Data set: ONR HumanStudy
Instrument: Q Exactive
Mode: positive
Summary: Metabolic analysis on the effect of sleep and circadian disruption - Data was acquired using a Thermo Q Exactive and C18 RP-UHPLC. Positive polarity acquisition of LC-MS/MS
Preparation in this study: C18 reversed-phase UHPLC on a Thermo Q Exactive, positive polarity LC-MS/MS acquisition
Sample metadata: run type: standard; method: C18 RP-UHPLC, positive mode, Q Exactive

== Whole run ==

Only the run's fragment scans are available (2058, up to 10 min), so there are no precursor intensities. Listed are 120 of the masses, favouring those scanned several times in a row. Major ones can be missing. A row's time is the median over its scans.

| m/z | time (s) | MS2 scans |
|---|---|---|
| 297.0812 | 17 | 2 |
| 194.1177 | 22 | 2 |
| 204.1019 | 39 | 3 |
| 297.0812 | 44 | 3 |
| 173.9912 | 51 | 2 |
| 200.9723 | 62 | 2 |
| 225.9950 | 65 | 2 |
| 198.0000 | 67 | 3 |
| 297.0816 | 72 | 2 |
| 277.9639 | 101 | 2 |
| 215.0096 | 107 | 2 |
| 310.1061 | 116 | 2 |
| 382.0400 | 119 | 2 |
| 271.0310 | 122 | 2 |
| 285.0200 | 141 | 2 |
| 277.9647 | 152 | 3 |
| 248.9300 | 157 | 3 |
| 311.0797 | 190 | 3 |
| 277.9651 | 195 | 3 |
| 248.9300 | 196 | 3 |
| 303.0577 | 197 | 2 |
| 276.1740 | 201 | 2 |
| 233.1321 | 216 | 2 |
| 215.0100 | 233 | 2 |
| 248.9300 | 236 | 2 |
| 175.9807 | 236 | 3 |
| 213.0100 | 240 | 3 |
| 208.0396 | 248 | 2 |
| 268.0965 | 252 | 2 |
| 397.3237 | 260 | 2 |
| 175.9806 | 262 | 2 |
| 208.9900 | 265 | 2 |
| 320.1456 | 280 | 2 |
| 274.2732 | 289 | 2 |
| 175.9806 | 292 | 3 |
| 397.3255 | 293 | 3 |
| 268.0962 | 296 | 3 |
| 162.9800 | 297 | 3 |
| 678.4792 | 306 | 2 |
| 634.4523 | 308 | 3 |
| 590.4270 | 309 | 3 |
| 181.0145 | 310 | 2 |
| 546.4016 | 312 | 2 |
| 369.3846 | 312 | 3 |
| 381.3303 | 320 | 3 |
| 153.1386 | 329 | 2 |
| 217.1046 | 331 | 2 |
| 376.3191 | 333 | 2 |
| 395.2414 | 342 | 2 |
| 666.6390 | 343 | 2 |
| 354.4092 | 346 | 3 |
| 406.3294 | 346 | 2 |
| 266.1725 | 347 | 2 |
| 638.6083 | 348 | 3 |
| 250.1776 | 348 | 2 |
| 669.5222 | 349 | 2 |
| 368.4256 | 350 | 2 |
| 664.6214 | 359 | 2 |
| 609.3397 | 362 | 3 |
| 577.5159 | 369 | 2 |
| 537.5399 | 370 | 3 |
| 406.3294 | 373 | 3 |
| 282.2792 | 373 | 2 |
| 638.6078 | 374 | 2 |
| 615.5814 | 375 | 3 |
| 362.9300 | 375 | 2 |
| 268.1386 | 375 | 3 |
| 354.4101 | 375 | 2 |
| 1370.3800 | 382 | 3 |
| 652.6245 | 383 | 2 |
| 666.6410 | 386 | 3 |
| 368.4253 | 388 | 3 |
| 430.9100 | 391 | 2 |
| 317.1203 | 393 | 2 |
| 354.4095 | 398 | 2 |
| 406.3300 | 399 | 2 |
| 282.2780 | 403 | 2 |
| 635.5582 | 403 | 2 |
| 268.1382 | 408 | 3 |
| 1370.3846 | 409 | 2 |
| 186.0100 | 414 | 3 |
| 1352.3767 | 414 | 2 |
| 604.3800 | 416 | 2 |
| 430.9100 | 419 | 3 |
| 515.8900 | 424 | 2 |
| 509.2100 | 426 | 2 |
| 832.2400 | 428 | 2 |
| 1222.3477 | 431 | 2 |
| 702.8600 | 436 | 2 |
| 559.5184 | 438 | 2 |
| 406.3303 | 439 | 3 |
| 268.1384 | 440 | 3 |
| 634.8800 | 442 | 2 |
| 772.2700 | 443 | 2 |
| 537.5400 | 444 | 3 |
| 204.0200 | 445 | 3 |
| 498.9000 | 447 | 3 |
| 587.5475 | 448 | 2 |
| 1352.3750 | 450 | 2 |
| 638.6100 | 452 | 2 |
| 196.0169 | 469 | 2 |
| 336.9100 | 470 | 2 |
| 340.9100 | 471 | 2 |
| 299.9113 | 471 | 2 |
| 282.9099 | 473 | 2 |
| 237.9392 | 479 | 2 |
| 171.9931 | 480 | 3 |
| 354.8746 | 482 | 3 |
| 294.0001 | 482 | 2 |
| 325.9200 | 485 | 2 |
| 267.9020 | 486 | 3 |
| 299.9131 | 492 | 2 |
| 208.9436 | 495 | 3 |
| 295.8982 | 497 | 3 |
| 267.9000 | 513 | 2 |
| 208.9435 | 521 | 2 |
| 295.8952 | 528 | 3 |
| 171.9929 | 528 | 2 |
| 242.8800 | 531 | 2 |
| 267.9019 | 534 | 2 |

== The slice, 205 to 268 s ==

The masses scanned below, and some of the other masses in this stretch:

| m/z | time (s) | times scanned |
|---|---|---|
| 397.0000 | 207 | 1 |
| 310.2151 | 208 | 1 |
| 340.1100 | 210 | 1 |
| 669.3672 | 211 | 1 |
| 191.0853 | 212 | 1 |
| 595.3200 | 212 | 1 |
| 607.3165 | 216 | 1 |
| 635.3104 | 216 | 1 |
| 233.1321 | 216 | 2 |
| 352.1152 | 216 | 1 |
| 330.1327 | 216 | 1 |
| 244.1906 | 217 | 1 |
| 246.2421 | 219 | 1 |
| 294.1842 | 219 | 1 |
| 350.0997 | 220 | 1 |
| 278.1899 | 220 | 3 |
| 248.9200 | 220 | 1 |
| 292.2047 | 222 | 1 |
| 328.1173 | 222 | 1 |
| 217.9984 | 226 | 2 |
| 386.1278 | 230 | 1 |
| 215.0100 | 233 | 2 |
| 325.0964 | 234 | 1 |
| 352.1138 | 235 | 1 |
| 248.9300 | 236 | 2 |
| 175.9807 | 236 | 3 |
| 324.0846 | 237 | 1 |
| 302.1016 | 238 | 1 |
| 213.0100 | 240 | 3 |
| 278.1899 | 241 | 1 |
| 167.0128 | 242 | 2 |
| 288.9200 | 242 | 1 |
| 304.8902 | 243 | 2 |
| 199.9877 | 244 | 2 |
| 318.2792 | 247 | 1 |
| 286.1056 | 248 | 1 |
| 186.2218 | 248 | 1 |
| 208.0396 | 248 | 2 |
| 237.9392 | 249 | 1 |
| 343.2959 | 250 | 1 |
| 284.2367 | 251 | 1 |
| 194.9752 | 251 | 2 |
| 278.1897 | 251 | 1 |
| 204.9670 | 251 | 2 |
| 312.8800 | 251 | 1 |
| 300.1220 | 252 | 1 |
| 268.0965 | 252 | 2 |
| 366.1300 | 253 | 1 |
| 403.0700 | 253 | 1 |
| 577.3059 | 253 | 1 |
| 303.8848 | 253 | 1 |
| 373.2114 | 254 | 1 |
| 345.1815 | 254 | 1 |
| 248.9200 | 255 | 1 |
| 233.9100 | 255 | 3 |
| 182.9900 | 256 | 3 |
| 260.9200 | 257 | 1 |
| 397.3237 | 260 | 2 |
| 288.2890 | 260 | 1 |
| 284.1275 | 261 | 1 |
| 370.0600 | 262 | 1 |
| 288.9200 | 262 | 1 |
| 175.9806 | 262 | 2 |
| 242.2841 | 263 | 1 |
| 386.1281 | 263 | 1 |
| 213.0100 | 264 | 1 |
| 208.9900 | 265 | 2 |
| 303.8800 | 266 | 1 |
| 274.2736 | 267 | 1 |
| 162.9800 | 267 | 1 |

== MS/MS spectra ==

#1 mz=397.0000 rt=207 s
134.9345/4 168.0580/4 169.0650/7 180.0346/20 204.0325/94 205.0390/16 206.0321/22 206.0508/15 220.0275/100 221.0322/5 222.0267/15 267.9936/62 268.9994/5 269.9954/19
C14H11Cl2N6O2S+; most likely C14H10Cl2N6O2S as [M+H]+. No structure assigned. Class: Benzene and substituted derivatives.

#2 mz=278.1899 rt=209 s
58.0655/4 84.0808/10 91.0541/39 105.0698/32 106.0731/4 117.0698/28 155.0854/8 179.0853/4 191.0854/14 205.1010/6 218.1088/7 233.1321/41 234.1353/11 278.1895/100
Putatively Amitriptyline (C20H23N, [M+H]+): CN(C)CCC=C1c2ccccc2CCc2ccccc21.
Peak assignments: 58.0655: C3H8N+ dimethyliminium | 84.0808: C5H10N+ | 91.0541: C7H7+ benzyl/tropylium | 105.0698: C8H9+ | 117.0698: C9H9+ | 155.0854: C12H11+ | 179.0853: C14H11+ | 191.0854: C15H11+ | 205.1010: C16H13+ from *C=C1c2ccccc2CCc2ccccc21 | 218.1088: C17H14+• | 233.1321: C18H17+ | 278.1895: C20H24N+ precursor

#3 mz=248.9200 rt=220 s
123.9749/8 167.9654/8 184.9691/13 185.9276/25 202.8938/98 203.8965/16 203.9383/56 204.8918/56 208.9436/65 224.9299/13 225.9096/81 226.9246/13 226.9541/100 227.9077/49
Likely inorganic or metal-containing ion.

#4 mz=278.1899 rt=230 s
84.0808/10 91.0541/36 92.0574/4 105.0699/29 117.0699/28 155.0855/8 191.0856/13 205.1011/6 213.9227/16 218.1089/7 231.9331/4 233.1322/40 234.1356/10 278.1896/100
Ion formula C20H24N+; adduct and structure open.
Peak assignments: 84.0808: C5H10N+ | 91.0541: C7H7+ | 105.0699: C8H9+ | 117.0699: C9H9+ | 155.0855: C12H11+ | 191.0856: C15H11+ | 205.1011: C16H13+ | 218.1089: C17H14+• | 233.1322: C18H17+ | 278.1896: C20H24N+ precursor

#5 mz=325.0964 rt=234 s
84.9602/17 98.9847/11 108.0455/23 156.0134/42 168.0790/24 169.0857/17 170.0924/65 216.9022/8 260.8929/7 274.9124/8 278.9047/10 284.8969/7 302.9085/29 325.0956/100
Ion formula C13H17N4O4S+; adduct and structure open. This scan alone may not settle the call.

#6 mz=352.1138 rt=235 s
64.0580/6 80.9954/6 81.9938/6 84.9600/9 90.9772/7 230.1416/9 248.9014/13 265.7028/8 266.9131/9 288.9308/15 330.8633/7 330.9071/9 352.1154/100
Ion formula C18H19NNaO5+; adduct and structure open. This ion alone may not settle the call.

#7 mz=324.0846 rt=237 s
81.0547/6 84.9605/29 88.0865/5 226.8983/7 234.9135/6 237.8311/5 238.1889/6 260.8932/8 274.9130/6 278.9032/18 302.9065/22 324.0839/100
Ion formula C16H15NNaO5+; adduct and structure open. This ion alone may not settle the call.

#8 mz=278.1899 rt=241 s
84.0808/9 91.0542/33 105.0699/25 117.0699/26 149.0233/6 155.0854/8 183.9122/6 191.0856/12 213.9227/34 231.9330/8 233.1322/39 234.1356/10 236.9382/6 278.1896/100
Ion formula C20H24N+; adduct and structure open.
Peak assignments: 84.0808: C5H10N+ | 91.0542: C7H7+ | 105.0699: C8H9+ | 117.0699: C9H9+ | 155.0854: C12H11+ | 191.0856: C15H11+ | 233.1322: C18H17+ | 278.1896: C20H24N+ precursor

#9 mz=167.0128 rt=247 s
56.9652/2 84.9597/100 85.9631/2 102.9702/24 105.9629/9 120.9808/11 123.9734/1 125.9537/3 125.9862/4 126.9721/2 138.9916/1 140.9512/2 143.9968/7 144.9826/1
Likely inorganic or metal-containing ion.

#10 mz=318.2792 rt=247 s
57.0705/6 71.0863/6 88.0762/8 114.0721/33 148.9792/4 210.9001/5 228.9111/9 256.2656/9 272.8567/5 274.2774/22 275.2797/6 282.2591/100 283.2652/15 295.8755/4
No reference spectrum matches. Formula candidates: C18H37FNO2+, score 0.08. Neutral losses: 2 H2O to 282.2591.

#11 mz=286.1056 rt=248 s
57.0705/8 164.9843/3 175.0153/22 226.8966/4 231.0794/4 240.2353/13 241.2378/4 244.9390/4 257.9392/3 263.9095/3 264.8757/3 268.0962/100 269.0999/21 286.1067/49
Tentatively Coumarin 343, O=C(O)c1cc2cc3c4c(c2oc1=O)CCCN4CCC3 (C16H15NO4, [M+H]+).
Peak assignments: 57.0705: C4H9+ | 268.0962: C16H14NO3+ | 286.1067: C16H16NO4+ precursor
Possible structures for C16H15NO4 [M+H]+ (probability): Coumarin 343, O=C(O)c1cc2cc3c4c(c2oc1=O)CCCN4CCC3, p=0.54 | Cc1ccc2c(c1)-c1[nH]c(=O)c(C(=O)O)cc1C(C)CO2, p=0.09 | CC1CCc2ccccc2-c2[nH]c(=O)c(C(=O)O)c(O)c21, p=0.05 | something else, p=0.32

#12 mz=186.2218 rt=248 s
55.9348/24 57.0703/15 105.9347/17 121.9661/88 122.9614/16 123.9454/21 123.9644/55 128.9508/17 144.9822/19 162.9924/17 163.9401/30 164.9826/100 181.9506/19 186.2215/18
Ion formula probably C12H28N+. Some main peaks are unassigned, so the spectrum may be mixed.

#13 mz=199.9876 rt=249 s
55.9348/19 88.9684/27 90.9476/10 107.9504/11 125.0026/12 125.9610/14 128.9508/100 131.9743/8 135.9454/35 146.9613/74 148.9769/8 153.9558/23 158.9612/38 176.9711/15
Likely inorganic or metal-containing ion.

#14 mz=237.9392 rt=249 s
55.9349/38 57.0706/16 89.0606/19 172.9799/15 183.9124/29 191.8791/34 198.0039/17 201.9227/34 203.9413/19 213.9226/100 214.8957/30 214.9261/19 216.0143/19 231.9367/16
Likely inorganic or metal-containing ion. This scan alone may not settle the call.

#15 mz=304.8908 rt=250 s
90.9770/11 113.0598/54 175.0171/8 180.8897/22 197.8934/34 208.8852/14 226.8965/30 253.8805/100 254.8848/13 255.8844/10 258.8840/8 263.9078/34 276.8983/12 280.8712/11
Likely inorganic or metal-containing ion.

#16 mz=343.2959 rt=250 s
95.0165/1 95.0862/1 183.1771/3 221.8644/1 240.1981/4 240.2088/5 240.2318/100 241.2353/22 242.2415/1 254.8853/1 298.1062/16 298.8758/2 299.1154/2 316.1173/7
Ion formula C19H39N2O3+; adduct and structure open. This scan alone may not settle the call.
Peak assignments: 240.2318: C15H30NO+

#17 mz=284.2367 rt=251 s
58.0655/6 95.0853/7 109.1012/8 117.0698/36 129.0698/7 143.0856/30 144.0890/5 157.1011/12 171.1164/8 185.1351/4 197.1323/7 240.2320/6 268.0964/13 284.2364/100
C20H30N+; most likely C20H29N as [M+H]+. No structure assigned.
Peak assignments: 58.0655: C3H8N+ | 95.0853: C7H11+ | 109.1012: C8H13+ | 117.0698: C9H9+ | 129.0698: C10H9+ | 143.0856: C11H11+ | 157.1011: C12H13+ | 171.1164: C13H15+ | 197.1323: C15H17+ | 284.2364: C20H30N+ precursor
Possible structures for C20H29N [M+H]+ (probability): CN(C)CCC=C1c2ccccc2CCC2CCCCC12, p=0.28 | something else, p=0.72

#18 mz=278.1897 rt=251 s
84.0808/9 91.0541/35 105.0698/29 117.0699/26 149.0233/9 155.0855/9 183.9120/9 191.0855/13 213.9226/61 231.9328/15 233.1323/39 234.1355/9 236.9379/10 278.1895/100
Ion formula C20H24N+; adduct and structure open.
Peak assignments: 84.0808: C5H10N+ | 91.0541: C7H7+ | 105.0698: C8H9+ | 117.0699: C9H9+ | 155.0855: C12H11+ | 191.0855: C15H11+ | 233.1323: C18H17+ | 278.1895: C20H24N+ precursor

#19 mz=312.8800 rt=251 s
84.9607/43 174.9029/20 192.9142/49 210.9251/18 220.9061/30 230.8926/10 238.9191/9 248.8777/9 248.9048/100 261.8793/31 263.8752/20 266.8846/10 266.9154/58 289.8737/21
Likely inorganic or metal-containing ion.

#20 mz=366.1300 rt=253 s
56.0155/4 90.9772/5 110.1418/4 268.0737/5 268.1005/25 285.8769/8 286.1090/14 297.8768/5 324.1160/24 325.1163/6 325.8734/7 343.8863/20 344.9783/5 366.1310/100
Ion formula C19H21NNaO5+; adduct and structure open. This ion alone may not settle the call.

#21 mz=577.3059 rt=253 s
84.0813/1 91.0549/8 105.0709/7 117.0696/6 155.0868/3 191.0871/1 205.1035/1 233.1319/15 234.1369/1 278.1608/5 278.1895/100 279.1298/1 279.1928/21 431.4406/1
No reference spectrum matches. No formula scored well.

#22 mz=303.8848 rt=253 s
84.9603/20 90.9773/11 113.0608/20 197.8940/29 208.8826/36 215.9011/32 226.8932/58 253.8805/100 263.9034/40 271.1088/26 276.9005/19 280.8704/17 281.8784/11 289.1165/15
Likely inorganic or metal-containing ion.

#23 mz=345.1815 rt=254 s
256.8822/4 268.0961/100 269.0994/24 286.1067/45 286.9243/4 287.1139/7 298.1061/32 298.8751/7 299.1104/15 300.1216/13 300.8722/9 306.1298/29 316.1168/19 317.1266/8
Ion formula probably C19H25N2O4+.
Peak assignments: 268.0961: C16H14NO3+ | 286.1067: C16H16NO4+ | 300.1216: C17H18NO4+
Possible structures for C19H21NO4 [M+NH4]+ (probability): CC(C)OC(=O)c1cc2cc3c4c(c2oc1=O)CCCN4CCC3, p=0.43 | something else, p=0.57

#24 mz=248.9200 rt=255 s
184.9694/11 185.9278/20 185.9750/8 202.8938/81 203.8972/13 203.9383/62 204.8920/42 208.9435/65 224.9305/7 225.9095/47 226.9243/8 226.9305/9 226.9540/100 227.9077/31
Likely inorganic or metal-containing ion.

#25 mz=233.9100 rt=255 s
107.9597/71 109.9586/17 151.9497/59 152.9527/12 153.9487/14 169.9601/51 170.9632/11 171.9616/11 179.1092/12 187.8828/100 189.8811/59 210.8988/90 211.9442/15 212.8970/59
Likely inorganic or metal-containing ion.

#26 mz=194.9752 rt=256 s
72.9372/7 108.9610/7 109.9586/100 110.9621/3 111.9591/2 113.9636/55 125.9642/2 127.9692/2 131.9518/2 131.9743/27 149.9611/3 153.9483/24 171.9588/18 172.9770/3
Likely inorganic or metal-containing ion.

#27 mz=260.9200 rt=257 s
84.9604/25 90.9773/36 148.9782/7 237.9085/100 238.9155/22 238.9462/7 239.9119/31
Likely inorganic or metal-containing ion. This scan alone may not settle the call.

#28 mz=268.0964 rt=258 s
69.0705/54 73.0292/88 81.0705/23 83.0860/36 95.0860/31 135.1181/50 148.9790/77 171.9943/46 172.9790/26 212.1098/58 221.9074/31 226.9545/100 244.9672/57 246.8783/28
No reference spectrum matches. No formula scored well.

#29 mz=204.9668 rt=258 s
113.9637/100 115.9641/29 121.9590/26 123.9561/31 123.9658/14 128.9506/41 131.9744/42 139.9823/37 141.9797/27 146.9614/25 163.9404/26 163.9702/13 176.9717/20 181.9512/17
Likely iron adduct ion: FeC5H6N2O2Na+.

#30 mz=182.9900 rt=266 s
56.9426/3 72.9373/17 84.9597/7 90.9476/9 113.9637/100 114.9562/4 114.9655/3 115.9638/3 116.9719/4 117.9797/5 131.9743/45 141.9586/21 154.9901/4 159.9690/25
Likely inorganic or metal-containing ion.

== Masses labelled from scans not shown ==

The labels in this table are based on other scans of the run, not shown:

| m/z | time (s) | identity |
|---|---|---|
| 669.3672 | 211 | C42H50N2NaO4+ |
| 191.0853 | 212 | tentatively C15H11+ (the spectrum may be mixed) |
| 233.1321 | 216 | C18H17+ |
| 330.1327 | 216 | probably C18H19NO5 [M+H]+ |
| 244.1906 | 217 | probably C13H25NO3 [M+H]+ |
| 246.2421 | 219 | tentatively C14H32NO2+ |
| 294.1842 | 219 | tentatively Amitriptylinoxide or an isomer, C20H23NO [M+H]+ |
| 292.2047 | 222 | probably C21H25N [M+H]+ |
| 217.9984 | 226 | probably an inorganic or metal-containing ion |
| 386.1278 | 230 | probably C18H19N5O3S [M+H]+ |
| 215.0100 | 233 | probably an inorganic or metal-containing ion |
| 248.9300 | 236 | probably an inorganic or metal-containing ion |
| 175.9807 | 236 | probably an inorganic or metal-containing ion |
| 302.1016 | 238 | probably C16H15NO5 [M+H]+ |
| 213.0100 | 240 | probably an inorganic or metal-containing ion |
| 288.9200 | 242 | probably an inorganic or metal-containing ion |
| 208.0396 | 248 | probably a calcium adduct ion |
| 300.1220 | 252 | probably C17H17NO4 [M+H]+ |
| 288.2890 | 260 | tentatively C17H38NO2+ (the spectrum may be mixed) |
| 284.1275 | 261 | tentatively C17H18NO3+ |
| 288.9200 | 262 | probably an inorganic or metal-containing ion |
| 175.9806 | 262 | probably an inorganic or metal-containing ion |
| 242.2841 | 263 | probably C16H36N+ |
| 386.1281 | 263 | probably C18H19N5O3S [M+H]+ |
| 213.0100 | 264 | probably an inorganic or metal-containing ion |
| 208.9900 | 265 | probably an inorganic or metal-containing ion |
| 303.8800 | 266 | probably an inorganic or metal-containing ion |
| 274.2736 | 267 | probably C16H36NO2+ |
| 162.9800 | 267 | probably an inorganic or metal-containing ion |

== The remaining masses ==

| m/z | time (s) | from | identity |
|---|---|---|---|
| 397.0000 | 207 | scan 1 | probably C14H10Cl2N6O2S [M+H]+ |
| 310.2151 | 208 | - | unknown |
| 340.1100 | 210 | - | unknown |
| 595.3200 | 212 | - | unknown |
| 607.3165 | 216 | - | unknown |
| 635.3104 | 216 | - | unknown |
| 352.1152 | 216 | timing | probably [M+Na]+ of the molecule that gives 330.1327 (C18H19NO5) |
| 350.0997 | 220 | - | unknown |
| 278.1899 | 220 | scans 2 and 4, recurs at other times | putatively Amitriptyline, C20H23N [M+H]+ (perhaps background, or a peak's tail) |
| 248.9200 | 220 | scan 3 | probably an inorganic or metal-containing ion |
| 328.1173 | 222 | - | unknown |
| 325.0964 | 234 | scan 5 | probably C13H17N4O4S+ |
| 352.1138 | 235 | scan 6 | probably C18H19NNaO5+ |
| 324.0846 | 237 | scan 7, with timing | probably [M+Na]+ of the molecule that gives 302.1016 (C16H15NO5) |
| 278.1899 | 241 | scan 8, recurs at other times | C20H24N+ (perhaps background, or a peak's tail) |
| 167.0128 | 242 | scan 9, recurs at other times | probably an inorganic or metal-containing ion (perhaps background, or a peak's tail) |
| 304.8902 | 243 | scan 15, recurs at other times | probably an inorganic or metal-containing ion (perhaps background, or a peak's tail) |
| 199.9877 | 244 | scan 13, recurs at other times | probably an inorganic or metal-containing ion (perhaps background, or a peak's tail) |
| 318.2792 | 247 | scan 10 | unknown |
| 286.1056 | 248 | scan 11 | tentatively Coumarin 343, C16H15NO4 [M+H]+, usually a lab contaminant |
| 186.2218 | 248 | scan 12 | tentatively C12H28N+ (the spectrum may be mixed) |
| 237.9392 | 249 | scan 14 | probably an inorganic or metal-containing ion |
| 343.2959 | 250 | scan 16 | probably C19H39N2O3+ |
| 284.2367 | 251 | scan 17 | probably C20H29N [M+H]+ |
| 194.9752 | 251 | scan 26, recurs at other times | probably an inorganic or metal-containing ion (perhaps background, or a peak's tail) |
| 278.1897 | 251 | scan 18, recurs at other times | C20H24N+ (perhaps background, or a peak's tail) |
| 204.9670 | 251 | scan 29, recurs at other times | probably an iron adduct ion (perhaps background, or a peak's tail) |
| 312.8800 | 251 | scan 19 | probably an inorganic or metal-containing ion |
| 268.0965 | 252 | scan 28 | unknown |
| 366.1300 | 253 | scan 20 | probably C19H21NNaO5+ |
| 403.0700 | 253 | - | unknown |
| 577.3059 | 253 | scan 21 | unknown |
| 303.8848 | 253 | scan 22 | probably an inorganic or metal-containing ion |
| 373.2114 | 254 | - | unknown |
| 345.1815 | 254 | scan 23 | tentatively C19H25N2O4+ |
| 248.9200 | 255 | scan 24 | probably an inorganic or metal-containing ion |
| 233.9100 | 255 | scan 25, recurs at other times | probably an inorganic or metal-containing ion (perhaps background, or a peak's tail) |
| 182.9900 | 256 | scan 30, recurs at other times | probably an inorganic or metal-containing ion (perhaps background, or a peak's tail) |
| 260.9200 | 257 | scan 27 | probably an inorganic or metal-containing ion |
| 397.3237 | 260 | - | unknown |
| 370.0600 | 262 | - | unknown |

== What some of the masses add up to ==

- At 216 s, 2 masses probably come from one molecule, C18H19NO5: 330.1327 [M+H]+ and 352.1152 [M+Na]+.
- At 238 s, 2 masses probably come from one molecule, C16H15NO5: 302.1016 [M+H]+ and 324.0846 [M+Na]+.